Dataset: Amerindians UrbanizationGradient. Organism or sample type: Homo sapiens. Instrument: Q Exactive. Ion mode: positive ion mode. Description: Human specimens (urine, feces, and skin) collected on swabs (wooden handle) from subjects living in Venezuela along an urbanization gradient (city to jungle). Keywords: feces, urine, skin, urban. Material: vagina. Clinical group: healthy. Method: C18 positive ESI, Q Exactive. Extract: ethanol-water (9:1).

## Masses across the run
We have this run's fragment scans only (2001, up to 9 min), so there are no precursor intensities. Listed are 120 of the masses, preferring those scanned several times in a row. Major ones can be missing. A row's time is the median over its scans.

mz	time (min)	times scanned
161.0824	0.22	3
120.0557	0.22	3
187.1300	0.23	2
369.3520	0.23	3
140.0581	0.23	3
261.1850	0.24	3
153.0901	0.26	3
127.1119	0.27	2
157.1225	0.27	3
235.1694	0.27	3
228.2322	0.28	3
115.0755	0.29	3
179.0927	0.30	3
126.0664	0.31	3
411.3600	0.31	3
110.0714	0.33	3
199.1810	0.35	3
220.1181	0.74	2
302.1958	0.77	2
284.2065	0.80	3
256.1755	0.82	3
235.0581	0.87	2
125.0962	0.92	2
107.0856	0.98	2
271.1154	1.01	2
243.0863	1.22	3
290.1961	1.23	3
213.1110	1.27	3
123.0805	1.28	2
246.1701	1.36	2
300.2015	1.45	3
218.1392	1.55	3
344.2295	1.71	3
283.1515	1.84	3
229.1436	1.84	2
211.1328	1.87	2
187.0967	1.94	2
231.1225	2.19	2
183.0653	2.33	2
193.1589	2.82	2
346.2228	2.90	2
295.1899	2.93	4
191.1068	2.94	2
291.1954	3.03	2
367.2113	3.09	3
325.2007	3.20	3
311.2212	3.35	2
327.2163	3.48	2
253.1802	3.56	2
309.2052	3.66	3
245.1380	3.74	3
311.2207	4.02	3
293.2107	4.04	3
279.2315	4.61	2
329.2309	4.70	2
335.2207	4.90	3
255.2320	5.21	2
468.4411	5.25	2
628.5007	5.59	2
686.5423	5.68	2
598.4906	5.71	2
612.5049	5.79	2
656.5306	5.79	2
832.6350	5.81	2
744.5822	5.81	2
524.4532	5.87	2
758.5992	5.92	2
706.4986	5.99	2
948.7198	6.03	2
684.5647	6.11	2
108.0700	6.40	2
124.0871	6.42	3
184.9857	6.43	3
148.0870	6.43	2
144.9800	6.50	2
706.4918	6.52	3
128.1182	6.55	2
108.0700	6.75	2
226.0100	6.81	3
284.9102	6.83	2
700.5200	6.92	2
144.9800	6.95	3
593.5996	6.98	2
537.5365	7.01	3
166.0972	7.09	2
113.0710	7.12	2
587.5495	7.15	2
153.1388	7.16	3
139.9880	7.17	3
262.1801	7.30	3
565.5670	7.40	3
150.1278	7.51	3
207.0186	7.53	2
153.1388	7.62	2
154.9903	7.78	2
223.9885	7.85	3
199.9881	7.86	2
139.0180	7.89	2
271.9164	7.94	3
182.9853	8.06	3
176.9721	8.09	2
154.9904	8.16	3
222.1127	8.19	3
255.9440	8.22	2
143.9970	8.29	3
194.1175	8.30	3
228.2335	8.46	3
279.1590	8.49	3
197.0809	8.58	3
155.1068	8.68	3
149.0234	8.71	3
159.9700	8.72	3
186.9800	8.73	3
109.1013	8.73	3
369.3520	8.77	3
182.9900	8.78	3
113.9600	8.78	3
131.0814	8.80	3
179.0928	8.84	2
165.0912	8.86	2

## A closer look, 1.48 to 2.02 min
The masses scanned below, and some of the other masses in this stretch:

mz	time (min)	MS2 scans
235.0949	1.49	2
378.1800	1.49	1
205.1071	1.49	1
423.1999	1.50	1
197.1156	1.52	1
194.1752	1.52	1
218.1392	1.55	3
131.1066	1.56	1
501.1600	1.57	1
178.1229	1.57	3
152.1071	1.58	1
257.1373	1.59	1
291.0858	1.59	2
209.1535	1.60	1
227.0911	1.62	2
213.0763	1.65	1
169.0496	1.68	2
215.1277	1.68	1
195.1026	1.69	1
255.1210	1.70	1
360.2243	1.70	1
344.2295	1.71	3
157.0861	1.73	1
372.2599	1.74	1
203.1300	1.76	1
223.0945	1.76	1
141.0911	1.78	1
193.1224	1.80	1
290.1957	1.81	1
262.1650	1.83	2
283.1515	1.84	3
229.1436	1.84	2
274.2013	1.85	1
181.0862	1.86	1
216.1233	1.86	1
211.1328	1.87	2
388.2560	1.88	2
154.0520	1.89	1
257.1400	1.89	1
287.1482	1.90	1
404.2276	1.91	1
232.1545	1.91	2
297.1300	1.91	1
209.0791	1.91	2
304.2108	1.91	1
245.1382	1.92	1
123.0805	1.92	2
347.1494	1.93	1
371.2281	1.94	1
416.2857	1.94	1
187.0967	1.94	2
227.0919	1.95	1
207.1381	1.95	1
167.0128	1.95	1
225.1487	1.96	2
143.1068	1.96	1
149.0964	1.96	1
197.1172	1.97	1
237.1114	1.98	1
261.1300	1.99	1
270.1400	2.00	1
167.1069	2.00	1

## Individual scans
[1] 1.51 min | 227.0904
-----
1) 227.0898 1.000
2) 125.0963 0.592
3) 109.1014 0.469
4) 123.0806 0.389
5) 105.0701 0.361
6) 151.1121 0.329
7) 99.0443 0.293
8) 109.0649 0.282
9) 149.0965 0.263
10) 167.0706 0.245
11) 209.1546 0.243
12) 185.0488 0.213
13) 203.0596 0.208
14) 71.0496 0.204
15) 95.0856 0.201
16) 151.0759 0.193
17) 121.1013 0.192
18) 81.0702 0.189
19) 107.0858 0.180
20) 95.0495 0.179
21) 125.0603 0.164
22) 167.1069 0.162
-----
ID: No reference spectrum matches. No confident formula. Mass differences fit C2H4O2 to 167.0706. Small ions: 151.1121 C10H15O+, 151.0759 C9H11O2+, 149.0965 C10H13O+, 125.0603 C7H9O2+, 109.1014 C8H13+, 109.0649 C7H9O+, 107.0858 C8H11+, 105.0701 C8H9+, 99.0443 C5H7O2+, 95.0856 C7H11+, 95.0495 C6H7O+, 81.0702 C6H9+, 71.0496 C4H7O+.

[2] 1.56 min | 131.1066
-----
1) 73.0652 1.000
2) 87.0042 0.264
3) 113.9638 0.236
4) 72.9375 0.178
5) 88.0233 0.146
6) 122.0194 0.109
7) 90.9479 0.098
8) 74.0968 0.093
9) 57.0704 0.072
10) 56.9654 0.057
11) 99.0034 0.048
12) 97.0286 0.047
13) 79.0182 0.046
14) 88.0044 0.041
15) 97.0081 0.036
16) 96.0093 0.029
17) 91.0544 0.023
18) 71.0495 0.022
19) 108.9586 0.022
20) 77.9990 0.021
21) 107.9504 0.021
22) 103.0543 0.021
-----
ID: Likely formula C7H14O2 ([M+H]+, ion C7H15O2+). Confidence 0.80.
Structure candidates for C7H14O2 [M+H]+, most likely first: 4-methoxy-4-methylpentan-2-one, COC(C)(C)CC(C)=O (0.27); and trans-2-Isopropyl-4-methyl-1,3-dioxolane, CC1COC(C(C)C)O1 (0.03); something else (0.70)
Peak formulas, by exact mass: m/z 73.0652 C4H9O+ (C3H6O lost); m/z 57.0704 C4H9+ (C3H6O2 lost)

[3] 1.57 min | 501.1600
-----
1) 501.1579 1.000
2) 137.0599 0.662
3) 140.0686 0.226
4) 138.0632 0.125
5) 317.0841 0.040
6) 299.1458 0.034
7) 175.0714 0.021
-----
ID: [M+Na]+ of C20H30O13; a weak lead is Kelampayoside A, COc1cc(OC2OC(COC3OCC(O)(CO)C3O)C(O)C(O)C2O)cc(OC)c1OC or something close to it. Confidence 0.66.
Structure candidates for C20H30O13 [M+Na]+, most likely first: Kelampayoside A, COc1cc(OC2OC(COC3OCC(O)(CO)C3O)C(O)C(O)C2O)cc(OC)c1OC (0.14); COc1cc(OC2OC(COC3OCC(O)C(O)C3O)C(O)C(O)C2O)cc(OC)c1OC (0.04); something else (0.82)
Peak formulas, by exact mass: m/z 501.1579 C20H30NaO13+ (precursor); m/z 317.0841 C11H18NaO9+; m/z 299.1458 C13H24NaO6+; m/z 137.0599 C8H9O2+

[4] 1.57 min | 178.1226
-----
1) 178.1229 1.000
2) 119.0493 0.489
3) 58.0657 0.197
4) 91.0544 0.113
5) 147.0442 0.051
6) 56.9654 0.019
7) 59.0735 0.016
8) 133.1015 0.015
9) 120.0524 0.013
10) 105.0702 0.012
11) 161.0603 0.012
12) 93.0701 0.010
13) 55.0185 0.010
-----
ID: The ion is C11H16NO+. Confidence 1.00.
Structure candidates for C11H16NO [M]+, most likely first: (2-formylphenyl)methyl-trimethylazanium, C[N+](C)(C)Cc1ccccc1C=O (0.16); trimethyl(phenacyl)azanium, C[N+](C)(C)CC(=O)c1ccccc1 (0.09); (3-formylphenyl)methyl-trimethylazanium, C[N+](C)(C)Cc1cccc(C=O)c1 (0.06); something else (0.69)
Peak formulas, by exact mass: m/z 178.1229 C11H16NO+ (precursor); m/z 119.0493 C8H7O+ (C3H9N lost); m/z 91.0544 C7H7+ (C4H9NO lost); m/z 58.0657 C3H8N+

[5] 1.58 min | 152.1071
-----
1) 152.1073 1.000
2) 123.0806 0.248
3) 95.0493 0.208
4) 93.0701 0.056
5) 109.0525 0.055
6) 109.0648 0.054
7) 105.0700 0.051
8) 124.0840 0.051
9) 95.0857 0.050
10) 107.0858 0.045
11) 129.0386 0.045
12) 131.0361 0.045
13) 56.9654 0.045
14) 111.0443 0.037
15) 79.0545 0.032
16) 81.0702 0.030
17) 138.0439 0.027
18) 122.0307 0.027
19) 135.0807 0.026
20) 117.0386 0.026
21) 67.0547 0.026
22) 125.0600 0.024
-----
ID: Likely formula C9H13NO ([M+H]+, ion C9H14NO+). Confidence 0.95.
Peak formulas, by exact mass: m/z 152.1073 C9H14NO+ (precursor); m/z 135.0807 C9H11O+ (NH3 lost); m/z 109.0648 C7H9O+ (C2H5N lost); m/z 109.0525 C6H7NO+•; m/z 107.0858 C8H11+ (CH3NO lost); m/z 105.0700 C8H9+ (CH5NO lost); m/z 95.0857 C7H11+ (C2H3NO lost); m/z 95.0493 C6H7O+ (C3H7N lost); m/z 93.0701 C7H9+ (C2H5NO lost); m/z 81.0702 C6H9+ (C3H5NO lost); m/z 79.0545 C6H7+ (C3H7NO lost); m/z 67.0547 C5H7+ (C4H7NO lost)

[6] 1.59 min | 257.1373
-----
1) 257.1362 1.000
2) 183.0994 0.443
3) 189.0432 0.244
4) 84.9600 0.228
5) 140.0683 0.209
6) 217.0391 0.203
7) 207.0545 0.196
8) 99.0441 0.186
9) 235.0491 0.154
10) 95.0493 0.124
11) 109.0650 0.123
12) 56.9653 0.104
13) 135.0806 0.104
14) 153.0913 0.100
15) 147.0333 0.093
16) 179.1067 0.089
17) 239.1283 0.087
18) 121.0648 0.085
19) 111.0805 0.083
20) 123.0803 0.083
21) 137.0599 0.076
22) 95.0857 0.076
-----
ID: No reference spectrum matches. No confident formula. Mass differences fit C6H10O4 to 111.0805. Small ions: 135.0806 C9H11O+, 111.0805 C7H11O+, 109.0650 C7H9O+, 99.0441 C5H7O2+, 95.0857 C7H11+, 95.0493 C6H7O+.

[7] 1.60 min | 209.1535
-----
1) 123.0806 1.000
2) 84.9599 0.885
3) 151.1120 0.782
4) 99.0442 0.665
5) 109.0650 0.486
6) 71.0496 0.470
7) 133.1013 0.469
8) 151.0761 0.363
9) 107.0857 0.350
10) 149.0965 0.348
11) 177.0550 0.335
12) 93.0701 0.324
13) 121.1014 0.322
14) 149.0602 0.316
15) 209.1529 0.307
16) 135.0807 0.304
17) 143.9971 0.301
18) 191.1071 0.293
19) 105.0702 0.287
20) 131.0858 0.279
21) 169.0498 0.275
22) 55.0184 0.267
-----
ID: Likely formula C13H20O2 ([M+H]+, ion C13H21O2+). Confidence 0.81.
Peak formulas, by exact mass: m/z 209.1529 C13H21O2+ (precursor); m/z 151.1120 C10H15O+ (C3H6O lost); m/z 151.0761 C9H11O2+ (C4H10 lost); m/z 149.0965 C10H13O+ (C3H8O lost); m/z 135.0807 C9H11O+ (C4H10O lost); m/z 133.1013 C10H13+ (C3H8O2 lost); m/z 131.0858 C10H11+; m/z 109.0650 C7H9O+; m/z 107.0857 C8H11+; m/z 105.0702 C8H9+; m/z 99.0442 C5H7O2+; m/z 93.0701 C7H9+; m/z 71.0496 C4H7O+; m/z 55.0184 C3H3O+

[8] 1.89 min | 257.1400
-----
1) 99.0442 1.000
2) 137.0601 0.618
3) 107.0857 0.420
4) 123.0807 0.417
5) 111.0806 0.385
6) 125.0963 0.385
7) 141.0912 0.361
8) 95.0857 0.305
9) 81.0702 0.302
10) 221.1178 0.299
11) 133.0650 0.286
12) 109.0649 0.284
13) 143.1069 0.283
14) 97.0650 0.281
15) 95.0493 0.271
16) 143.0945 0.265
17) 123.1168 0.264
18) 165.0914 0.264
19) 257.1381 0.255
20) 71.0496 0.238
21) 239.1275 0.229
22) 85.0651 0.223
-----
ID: Tentative composition C13H21O5+. Confidence 0.72.
Peak formulas, by exact mass: m/z 257.1381 C13H21O5+ (precursor); m/z 239.1275 C13H19O4+ (H2O lost); m/z 221.1178 C13H17O3+ (2 H2O lost); m/z 165.0914 C10H13O2+ (C3H8O3 lost); m/z 143.1069 C8H15O2+; m/z 141.0912 C8H13O2+; m/z 137.0601 C8H9O2+; m/z 133.0650 C9H9O+; m/z 123.1168 C9H15+; m/z 111.0806 C7H11O+; m/z 109.0649 C7H9O+; m/z 107.0857 C8H11+; m/z 99.0442 C5H7O2+; m/z 97.0650 C6H9O+; m/z 95.0857 C7H11+; m/z 95.0493 C6H7O+; m/z 85.0651 C5H9O+; m/z 81.0702 C6H9+; m/z 71.0496 C4H7O+

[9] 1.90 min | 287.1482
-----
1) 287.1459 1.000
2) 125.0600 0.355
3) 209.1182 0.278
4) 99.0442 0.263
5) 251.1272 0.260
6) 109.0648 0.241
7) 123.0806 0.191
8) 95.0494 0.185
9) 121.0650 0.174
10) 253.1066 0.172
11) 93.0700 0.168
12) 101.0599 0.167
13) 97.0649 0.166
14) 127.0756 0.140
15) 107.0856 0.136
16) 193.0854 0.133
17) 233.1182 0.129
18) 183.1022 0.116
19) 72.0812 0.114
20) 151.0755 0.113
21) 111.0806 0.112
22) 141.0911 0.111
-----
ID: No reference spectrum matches. No confident formula. Mass differences fit 2 H2O to 251.1272, C6H10O4 to 141.0911, C6H12O6 to 107.0856. Small ions: 141.0911 C8H13O2+, 127.0756 C7H11O2+, 125.0600 C7H9O2+, 121.0650 C8H9O+, 111.0806 C7H11O+, 109.0648 C7H9O+, 107.0856 C8H11+, 101.0599 C5H9O2+, 99.0442 C5H7O2+, 97.0649 C6H9O+, 95.0494 C6H7O+, 93.0700 C7H9+, 72.0812 C4H10N+.

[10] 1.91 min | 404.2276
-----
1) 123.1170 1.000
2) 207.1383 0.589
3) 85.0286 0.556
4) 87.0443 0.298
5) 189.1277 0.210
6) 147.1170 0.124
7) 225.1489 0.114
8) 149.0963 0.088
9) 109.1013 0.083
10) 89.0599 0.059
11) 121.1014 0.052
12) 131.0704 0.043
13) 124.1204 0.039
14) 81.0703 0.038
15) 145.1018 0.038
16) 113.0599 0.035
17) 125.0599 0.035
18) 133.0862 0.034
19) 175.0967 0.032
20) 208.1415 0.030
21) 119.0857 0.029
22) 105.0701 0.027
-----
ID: [M+NH4]+ of C19H30O8; a weak lead is CC(=O)C=C(O)C1=C(C)CC(OC2OC(CO)C(O)C(O)C2O)CC1(C)C or something close to it. Confidence 0.51. Likely class: Prenol lipids.
Structure candidates for C19H30O8 [M+NH4]+, most likely first: CC(=O)C=C(O)C1=C(C)CC(OC2OC(CO)C(O)C(O)C2O)CC1(C)C (0.30); CC(=O)C=CC12OC1(C)CC(OC1OC(CO)C(O)C(O)C1O)CC2(C)C (0.05); Citroside A, CC(=O)C=C=C1C(C)(C)CC(O)CC1(C)OC1OC(CO)C(O)C(O)C1O (0.04); something else (0.61)
Peak formulas, by exact mass: m/z 225.1489 C13H21O3+; m/z 207.1383 C13H19O2+; m/z 189.1277 C13H17O+; m/z 149.0963 C10H13O+; m/z 147.1170 C11H15+; m/z 131.0704 C6H11O3+; m/z 123.1170 C9H15+; m/z 109.1013 C8H13+; m/z 89.0599 C4H9O2+; m/z 87.0443 C4H7O2+; m/z 85.0286 C4H5O2+

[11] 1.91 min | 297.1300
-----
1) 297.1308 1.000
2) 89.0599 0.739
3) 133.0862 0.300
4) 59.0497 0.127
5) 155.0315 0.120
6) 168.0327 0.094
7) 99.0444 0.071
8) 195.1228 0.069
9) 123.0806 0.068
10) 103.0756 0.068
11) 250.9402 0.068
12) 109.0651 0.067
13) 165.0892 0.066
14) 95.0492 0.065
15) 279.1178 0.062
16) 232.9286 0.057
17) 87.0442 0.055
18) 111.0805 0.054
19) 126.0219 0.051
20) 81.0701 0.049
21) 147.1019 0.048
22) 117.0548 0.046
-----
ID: Likely formula C13H22O6 ([M+Na]+, ion C13H22NaO6+). A better scan would help confirm this. Confidence 0.75.
Peak formulas, by exact mass: m/z 297.1308 C13H22NaO6+ (precursor); m/z 195.1228 C8H19O5+; m/z 165.0892 C8H14NaO2+; m/z 155.0315 C5H8NaO4+; m/z 147.1019 C7H15O3+; m/z 133.0862 C6H13O3+; m/z 117.0548 C5H9O3+; m/z 111.0805 C7H11O+; m/z 109.0651 C7H9O+; m/z 103.0756 C5H11O2+; m/z 99.0444 C5H7O2+; m/z 95.0492 C6H7O+; m/z 89.0599 C4H9O2+; m/z 87.0442 C4H7O2+; m/z 81.0701 C6H9+; m/z 59.0497 C3H7O+

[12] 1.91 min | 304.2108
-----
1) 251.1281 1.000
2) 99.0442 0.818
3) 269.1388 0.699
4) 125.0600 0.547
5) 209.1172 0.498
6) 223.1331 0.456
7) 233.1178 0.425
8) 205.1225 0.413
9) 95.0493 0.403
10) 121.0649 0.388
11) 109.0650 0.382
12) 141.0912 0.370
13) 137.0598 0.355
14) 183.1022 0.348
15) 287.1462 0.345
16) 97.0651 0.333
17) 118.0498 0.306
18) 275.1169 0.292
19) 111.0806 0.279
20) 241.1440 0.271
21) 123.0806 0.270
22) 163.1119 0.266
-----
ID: Tentative composition C15H30NO5+. A better scan would help confirm this. Confidence 0.61.
Peak formulas, by exact mass: m/z 241.1440 C13H21O4+; m/z 223.1331 C13H19O3+; m/z 209.1172 C12H17O3+; m/z 205.1225 C13H17O2+; m/z 163.1119 C11H15O+; m/z 141.0912 C8H13O2+; m/z 137.0598 C8H9O2+; m/z 125.0600 C7H9O2+; m/z 121.0649 C8H9O+; m/z 118.0498 C4H8NO3+; m/z 111.0806 C7H11O+; m/z 109.0650 C7H9O+; m/z 99.0442 C5H7O2+; m/z 97.0651 C6H9O+; m/z 95.0493 C6H7O+

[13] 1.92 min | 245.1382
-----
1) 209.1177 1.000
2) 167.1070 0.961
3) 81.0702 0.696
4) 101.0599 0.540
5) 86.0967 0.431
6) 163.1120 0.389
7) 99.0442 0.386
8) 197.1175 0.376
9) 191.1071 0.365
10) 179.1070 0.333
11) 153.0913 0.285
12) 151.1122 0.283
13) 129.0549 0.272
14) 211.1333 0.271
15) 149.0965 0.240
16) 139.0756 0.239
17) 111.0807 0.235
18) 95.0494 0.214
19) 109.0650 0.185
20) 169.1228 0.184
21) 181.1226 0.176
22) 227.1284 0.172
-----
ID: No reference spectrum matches. No confident formula. Mass differences fit H2O to 227.1284, 2 H2O to 209.1177, 3 H2O to 191.1071, CH2O2 + H2O to 181.1226. Small ions: 169.1228 C10H17O2+, 151.1122 C10H15O+, 129.0549 C6H9O3+, 111.0807 C7H11O+, 109.0650 C7H9O+, 101.0599 C5H9O2+, 99.0442 C5H7O2+, 95.0494 C6H7O+, 86.0967 C5H12N+, 81.0702 C6H9+. Commonly read as 86.0967 (leucine or isoleucine immonium), though other structures fit.

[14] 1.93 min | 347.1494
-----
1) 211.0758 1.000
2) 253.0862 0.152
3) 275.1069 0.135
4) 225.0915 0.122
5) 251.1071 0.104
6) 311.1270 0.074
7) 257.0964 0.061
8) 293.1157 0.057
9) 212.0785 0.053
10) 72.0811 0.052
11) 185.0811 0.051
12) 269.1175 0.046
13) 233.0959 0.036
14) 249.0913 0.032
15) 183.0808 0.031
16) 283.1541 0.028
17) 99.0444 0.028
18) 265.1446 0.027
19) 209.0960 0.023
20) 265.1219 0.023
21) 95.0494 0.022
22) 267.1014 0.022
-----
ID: [M+H]+ of C19H22O6; a weak lead is Oc1ccc2cc1-c1cc(ccc1O)CC(O)C(O)CC(O)C(O)C2 or something close to it. Confidence 0.51.
Structure candidates for C19H22O6 [M+H]+, most likely first: Oc1ccc2cc1-c1cc(ccc1O)CC(O)C(O)CC(O)C(O)C2 (0.35); Oc1ccc2cc1-c1cc(ccc1O)CC(O)C(O)C(O)CC(O)C2 (0.11); something else (0.54)
Peak formulas, by exact mass: m/z 311.1270 C19H19O4+ (2 H2O lost); m/z 275.1069 C19H15O2+; m/z 269.1175 C17H17O3+ (C2H6O3 lost); m/z 257.0964 C19H13O+; m/z 253.0862 C16H13O3+; m/z 251.1071 C17H15O2+; m/z 225.0915 C15H13O2+; m/z 211.0758 C14H11O2+; m/z 185.0811 C9H13O4+

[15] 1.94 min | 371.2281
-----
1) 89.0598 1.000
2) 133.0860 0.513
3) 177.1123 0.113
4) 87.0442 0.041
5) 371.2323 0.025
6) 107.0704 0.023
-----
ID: [M+H]+ of C16H34O9: Octaethylene glycol, OCCOCCOCCOCCOCCOCCOCCOCCO. Confidence 0.92. Likely class: Organooxygen compounds.
Structure candidates for C16H34O9 [M+H]+, most likely first: Octaethylene glycol, OCCOCCOCCOCCOCCOCCOCCOCCO (0.92); something else (0.08)
Peak formulas, by exact mass: m/z 371.2323 C16H35O9+ (precursor); m/z 177.1123 C8H17O4+ (piece *CCOCCOCCOCCO); m/z 133.0860 C6H13O3+ (piece *CCOCCOCCO); m/z 89.0598 C4H9O2+ (piece *CCOCCO); m/z 87.0442 C4H7O2+

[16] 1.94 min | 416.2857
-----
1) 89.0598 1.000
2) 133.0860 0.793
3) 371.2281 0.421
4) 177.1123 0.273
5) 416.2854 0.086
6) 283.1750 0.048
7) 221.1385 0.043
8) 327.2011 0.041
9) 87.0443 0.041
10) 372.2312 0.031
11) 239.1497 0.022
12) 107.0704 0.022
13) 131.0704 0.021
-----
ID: Likely formula C18H38O9 ([M+NH4]+, ion C18H42NO9+). Confidence 0.84. Likely class: Organooxygen compounds.
Structure candidates for C18H38O9 [M+NH4]+, most likely first: 3,6,9,12,15,18,21,24-octaoxahexacosan-1-ol, CCOCCOCCOCCOCCOCCOCCOCCOCCO (0.41); something else (0.59)
Peak formulas, by exact mass: m/z 416.2854 C18H42NO9+ (precursor); m/z 371.2281 C16H35O9+ (C2H7N lost); m/z 327.2011 C14H31O8+ (C4H11NO lost); m/z 283.1750 C12H27O7+; m/z 221.1385 C10H21O5+; m/z 177.1123 C8H17O4+; m/z 133.0860 C6H13O3+; m/z 89.0598 C4H9O2+; m/z 87.0443 C4H7O2+

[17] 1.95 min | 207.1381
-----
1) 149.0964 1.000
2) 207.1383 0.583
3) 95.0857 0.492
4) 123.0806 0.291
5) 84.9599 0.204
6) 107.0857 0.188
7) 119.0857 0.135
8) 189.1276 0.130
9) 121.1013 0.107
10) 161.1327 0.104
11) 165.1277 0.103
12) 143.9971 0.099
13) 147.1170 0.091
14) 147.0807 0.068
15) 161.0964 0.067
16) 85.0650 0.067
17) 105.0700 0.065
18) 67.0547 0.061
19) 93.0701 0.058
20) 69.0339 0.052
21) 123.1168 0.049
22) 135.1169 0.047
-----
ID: Likely formula C13H18O2 ([M+H]+, ion C13H19O2+). Confidence 0.89.
Structure candidates for C13H18O2 [M+H]+, most likely first: 3,5,5-trimethyl-4-[(E)-3-oxobut-1-enyl]cyclohex-3-en-1-one, CC(=O)C=CC1=C(C)CC(=O)CC1(C)C (0.07); 4-Oxo-b-ionone, CC(=O)C=CC1=C(C)C(=O)CCC1(C)C (0.03); something else (0.90)
Peak formulas, by exact mass: m/z 207.1383 C13H19O2+ (precursor); m/z 189.1276 C13H17O+ (H2O lost); m/z 165.1277 C11H17O+ (C2H2O lost); m/z 161.1327 C12H17+ (CH2O2 lost); m/z 161.0964 C11H13O+ (C2H6O lost); m/z 149.0964 C10H13O+ (C3H6O lost); m/z 147.1170 C11H15+ (C2H4O2 lost); m/z 147.0807 C10H11O+ (C3H8O lost); m/z 135.1169 C10H15+ (C3H4O2 lost); m/z 123.1168 C9H15+ (C4H4O2 lost); m/z 119.0857 C9H11+ (C4H8O2 lost); m/z 107.0857 C8H11+; m/z 105.0700 C8H9+; m/z 95.0857 C7H11+; m/z 93.0701 C7H9+; m/z 85.0650 C5H9O+; m/z 69.0339 C4H5O+; m/z 67.0547 C5H7+

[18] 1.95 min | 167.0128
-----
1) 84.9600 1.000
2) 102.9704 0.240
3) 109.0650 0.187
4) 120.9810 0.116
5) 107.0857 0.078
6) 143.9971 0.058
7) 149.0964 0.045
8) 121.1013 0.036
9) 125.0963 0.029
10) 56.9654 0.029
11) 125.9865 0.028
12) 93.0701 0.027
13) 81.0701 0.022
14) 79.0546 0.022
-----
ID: Likely inorganic or metal-containing ion. Confidence 0.80.

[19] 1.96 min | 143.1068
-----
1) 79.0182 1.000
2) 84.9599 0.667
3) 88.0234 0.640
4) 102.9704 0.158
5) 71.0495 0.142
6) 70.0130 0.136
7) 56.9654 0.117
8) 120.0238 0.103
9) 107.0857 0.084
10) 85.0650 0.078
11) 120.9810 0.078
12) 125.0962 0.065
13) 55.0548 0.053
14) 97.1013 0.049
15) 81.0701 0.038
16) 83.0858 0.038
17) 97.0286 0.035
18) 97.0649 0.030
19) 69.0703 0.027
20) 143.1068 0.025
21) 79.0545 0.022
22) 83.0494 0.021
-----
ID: Likely formula C8H14O2 ([M+H]+, ion C8H15O2+). Much of the strong signal is not assigned to this ion.

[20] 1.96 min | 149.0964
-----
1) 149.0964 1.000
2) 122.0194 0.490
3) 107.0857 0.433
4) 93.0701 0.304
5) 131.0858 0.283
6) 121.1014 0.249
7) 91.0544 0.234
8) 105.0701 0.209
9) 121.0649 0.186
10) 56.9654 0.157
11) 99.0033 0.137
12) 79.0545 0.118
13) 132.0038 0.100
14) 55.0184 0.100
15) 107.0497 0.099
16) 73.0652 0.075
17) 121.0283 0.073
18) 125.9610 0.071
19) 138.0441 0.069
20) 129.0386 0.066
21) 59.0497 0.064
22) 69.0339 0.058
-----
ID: The ion is C10H13O+. Confidence 1.00.
Peak formulas, by exact mass: m/z 149.0964 C10H13O+ (precursor); m/z 131.0858 C10H11+ (H2O lost); m/z 121.0649 C8H9O+ (C2H4 lost); m/z 107.0857 C8H11+ (C2H2O lost); m/z 107.0497 C7H7O+ (C3H6 lost); m/z 105.0701 C8H9+ (C2H4O lost); m/z 93.0701 C7H9+ (C3H4O lost); m/z 91.0544 C7H7+ (C3H6O lost); m/z 79.0545 C6H7+ (C4H6O lost); m/z 73.0652 C4H9O+ (C6H4 lost); m/z 69.0339 C4H5O+ (C6H8 lost); m/z 59.0497 C3H7O+ (C7H6 lost); m/z 55.0184 C3H3O+ (C7H10 lost)

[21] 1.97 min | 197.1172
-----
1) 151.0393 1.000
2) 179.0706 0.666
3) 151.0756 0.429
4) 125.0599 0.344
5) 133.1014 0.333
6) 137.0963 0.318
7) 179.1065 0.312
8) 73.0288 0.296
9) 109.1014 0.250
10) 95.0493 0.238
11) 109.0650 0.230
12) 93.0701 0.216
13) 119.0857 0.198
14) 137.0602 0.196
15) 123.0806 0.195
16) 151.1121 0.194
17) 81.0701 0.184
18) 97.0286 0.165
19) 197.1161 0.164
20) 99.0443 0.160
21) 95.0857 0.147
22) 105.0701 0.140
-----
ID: The ion is C11H17O3+. Confidence 1.00.
Peak formulas, by exact mass: m/z 197.1161 C11H17O3+ (precursor); m/z 179.1065 C11H15O2+ (H2O lost); m/z 151.1121 C10H15O+ (CH2O2 lost); m/z 151.0756 C9H11O2+ (C2H6O lost); m/z 137.0963 C9H13O+ (C2H4O2 lost); m/z 137.0602 C8H9O2+ (C3H8O lost); m/z 133.1014 C10H13+ (CH2O2 + H2O lost); m/z 125.0599 C7H9O2+ (C4H8O lost); m/z 119.0857 C9H11+ (C2H6O3 lost); m/z 109.1014 C8H13+ (C3H4O3 lost); m/z 109.0650 C7H9O+ (C4H8O2 lost); m/z 105.0701 C8H9+ (C3H8O3 lost); m/z 99.0443 C5H7O2+ (C6H10O lost); m/z 97.0286 C5H5O2+; m/z 95.0857 C7H11+; m/z 95.0493 C6H7O+; m/z 93.0701 C7H9+; m/z 81.0701 C6H9+; m/z 73.0288 C3H5O2+

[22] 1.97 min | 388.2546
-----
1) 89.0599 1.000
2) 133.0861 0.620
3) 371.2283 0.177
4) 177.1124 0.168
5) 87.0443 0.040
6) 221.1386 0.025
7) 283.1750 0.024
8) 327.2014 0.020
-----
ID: Appears at about the same time as scan 15, and the two masses fit one molecule, C16H34O9, as [M+H]+ there and [M+NH4]+ here. Likely Octaethylene glycol, OCCOCCOCCOCCOCCOCCOCCOCCO (C16H34O9, [M+NH4]+). Confidence 0.75. Likely class: Organooxygen compounds.
Structure candidates for C16H34O9 [M+NH4]+, most likely first: Octaethylene glycol, OCCOCCOCCOCCOCCOCCOCCOCCO (0.75); something else (0.25)
Peak formulas, by exact mass: m/z 371.2283 C16H35O9+ (NH3 lost); m/z 177.1124 C8H17O4+ (piece *CCOCCOCCOCCO); m/z 133.0861 C6H13O3+ (piece *CCOCCOCCO); m/z 89.0599 C4H9O2+ (piece *CCOCCO)

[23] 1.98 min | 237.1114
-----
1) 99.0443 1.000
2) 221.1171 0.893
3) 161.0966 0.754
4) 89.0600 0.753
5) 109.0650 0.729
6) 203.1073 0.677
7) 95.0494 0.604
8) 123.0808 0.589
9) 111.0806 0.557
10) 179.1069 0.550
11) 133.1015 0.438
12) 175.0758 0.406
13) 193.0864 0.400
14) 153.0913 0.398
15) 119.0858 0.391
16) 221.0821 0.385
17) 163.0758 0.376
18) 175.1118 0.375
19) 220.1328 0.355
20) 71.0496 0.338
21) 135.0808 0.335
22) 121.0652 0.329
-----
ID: Tentative composition C13H17O4+. A better scan would help confirm this. Confidence 0.67.
Peak formulas, by exact mass: m/z 221.0821 C12H13O4+ (CH4 lost); m/z 193.0864 C11H13O3+ (C2H4O lost); m/z 179.1069 C11H15O2+ (C2H2O2 lost); m/z 175.1118 C12H15O+ (CH2O3 lost); m/z 175.0758 C11H11O2+ (C2H6O2 lost); m/z 163.0758 C10H11O2+ (C3H6O2 lost); m/z 161.0966 C11H13O+ (C2H4O3 lost); m/z 153.0913 C9H13O2+ (C4H4O2 lost); m/z 135.0808 C9H11O+; m/z 133.1015 C10H13+; m/z 121.0652 C8H9O+; m/z 119.0858 C9H11+; m/z 111.0806 C7H11O+; m/z 109.0650 C7H9O+; m/z 99.0443 C5H7O2+; m/z 95.0494 C6H7O+; m/z 89.0600 C4H9O2+; m/z 71.0496 C4H7O+

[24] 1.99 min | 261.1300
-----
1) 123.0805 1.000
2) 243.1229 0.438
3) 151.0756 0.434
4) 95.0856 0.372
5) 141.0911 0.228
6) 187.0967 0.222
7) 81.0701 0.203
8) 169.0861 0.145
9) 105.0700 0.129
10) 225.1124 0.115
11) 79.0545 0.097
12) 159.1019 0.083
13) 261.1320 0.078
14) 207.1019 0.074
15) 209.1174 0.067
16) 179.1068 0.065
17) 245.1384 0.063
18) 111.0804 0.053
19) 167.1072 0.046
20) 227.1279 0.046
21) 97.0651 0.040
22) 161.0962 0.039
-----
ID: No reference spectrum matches. No confident formula. Small ions: 105.0700 C8H9+, 95.0856 C7H11+, 81.0701 C6H9+, 79.0545 C6H7+.

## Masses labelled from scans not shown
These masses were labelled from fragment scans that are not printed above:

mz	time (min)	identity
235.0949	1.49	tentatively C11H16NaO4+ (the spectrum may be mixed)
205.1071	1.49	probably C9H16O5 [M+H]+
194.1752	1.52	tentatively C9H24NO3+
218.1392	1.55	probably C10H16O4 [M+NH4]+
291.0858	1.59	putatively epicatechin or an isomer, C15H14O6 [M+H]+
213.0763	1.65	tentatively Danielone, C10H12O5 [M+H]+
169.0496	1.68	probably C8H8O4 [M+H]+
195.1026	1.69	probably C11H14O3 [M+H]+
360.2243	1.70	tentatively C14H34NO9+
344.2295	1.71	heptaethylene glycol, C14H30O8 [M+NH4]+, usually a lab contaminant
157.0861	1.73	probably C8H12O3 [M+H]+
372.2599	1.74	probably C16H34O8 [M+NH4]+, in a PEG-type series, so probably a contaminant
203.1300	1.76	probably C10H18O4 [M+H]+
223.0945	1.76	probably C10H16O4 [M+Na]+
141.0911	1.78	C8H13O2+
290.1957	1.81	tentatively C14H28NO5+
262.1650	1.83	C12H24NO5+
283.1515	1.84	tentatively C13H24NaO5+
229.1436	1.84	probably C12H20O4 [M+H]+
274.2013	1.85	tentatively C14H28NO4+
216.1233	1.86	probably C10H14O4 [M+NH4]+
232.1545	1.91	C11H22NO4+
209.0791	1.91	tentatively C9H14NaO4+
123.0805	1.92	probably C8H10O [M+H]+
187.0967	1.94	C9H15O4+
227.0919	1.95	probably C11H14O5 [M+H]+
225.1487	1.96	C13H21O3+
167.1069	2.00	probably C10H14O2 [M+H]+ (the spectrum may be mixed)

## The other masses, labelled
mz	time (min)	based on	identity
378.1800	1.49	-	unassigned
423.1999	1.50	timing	probably [2M+Na]+ of the molecule that gives 218.1392 (C10H16O4)
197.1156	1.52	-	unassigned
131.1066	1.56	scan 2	probably C7H14O2 [M+H]+
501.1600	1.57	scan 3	tentatively Kelampayoside A or an isomer, C20H30O13 [M+Na]+
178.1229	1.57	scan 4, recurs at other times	C11H16NO+ (perhaps background, or a peak's tail)
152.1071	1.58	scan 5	probably C9H13NO [M+H]+
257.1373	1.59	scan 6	unassigned
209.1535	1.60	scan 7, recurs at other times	probably C13H20O2 [M+H]+ (perhaps background, or a peak's tail)
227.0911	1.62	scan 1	unassigned
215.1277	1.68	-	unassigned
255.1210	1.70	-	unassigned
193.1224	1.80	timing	probably [M+H-2H2O]+ of the molecule that gives 229.1436 (C12H20O4)
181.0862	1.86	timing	probably [M+H-H2O]+ of the molecule that gives 216.1233 (C10H14O4)
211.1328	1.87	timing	probably [M+H-H2O]+ of the molecule that gives 229.1436 (C12H20O4)
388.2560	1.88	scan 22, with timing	probably [M+NH4]+ of the molecule that gives 371.2281 (Octaethylene glycol), usually a lab contaminant
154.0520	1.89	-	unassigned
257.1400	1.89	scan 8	tentatively C13H21O5+
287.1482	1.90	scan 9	unassigned
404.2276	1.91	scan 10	tentatively CC(=O)C=C(O)C1=C(C)CC(OC2OC(CO)C(O)C(O)C2O)CC1(C)C or an isomer, C19H30O8 [M+NH4]+
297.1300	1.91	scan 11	probably C13H22O6 [M+Na]+
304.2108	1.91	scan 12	tentatively C15H30NO5+
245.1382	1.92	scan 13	unassigned
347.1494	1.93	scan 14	tentatively Oc1ccc2cc1-c1cc(ccc1O)CC(O)C(O)CC(O)C(O)C2 or an isomer, C19H22O6 [M+H]+
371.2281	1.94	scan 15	Octaethylene glycol, C16H34O9 [M+H]+, usually a lab contaminant
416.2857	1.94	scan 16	probably C18H38O9 [M+NH4]+, in a PEG-type series, so probably a contaminant
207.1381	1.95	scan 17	probably C13H18O2 [M+H]+
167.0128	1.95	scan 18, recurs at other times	probably an inorganic or metal-containing ion (perhaps background, or a peak's tail)
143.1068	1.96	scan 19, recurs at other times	probably C8H14O2 [M+H]+ (the spectrum may be mixed) (perhaps background, or a peak's tail)
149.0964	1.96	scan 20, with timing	probably [M+H-H2O]+ of the molecule that gives 167.1069 (C10H14O2)
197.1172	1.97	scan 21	C11H17O3+
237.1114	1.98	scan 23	tentatively C13H17O4+
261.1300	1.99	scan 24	unassigned
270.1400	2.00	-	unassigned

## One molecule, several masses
- At 1.55 min, 2 masses probably come from one molecule, C10H16O4: 218.1392 [M+NH4]+ and 423.1999 [2M+Na]+.
- At 1.84 min, 3 masses probably come from one molecule, C12H20O4: 229.1436 [M+H]+, 211.1328 [M+H-H2O]+ and 193.1224 [M+H-2H2O]+.
- At 1.86 min, 2 masses probably come from one molecule, C10H14O4: 216.1233 [M+NH4]+ and 181.0862 [M+H-H2O]+.
- At 1.94 min, 2 masses probably come from one molecule, Octaethylene glycol (C16H34O9), usually a lab contaminant: 371.2281 [M+H]+ and 388.2560 [M+NH4]+.
- At 2.00 min, 2 masses probably come from one molecule, C10H14O2: 167.1069 [M+H]+ and 149.0964 [M+H-H2O]+.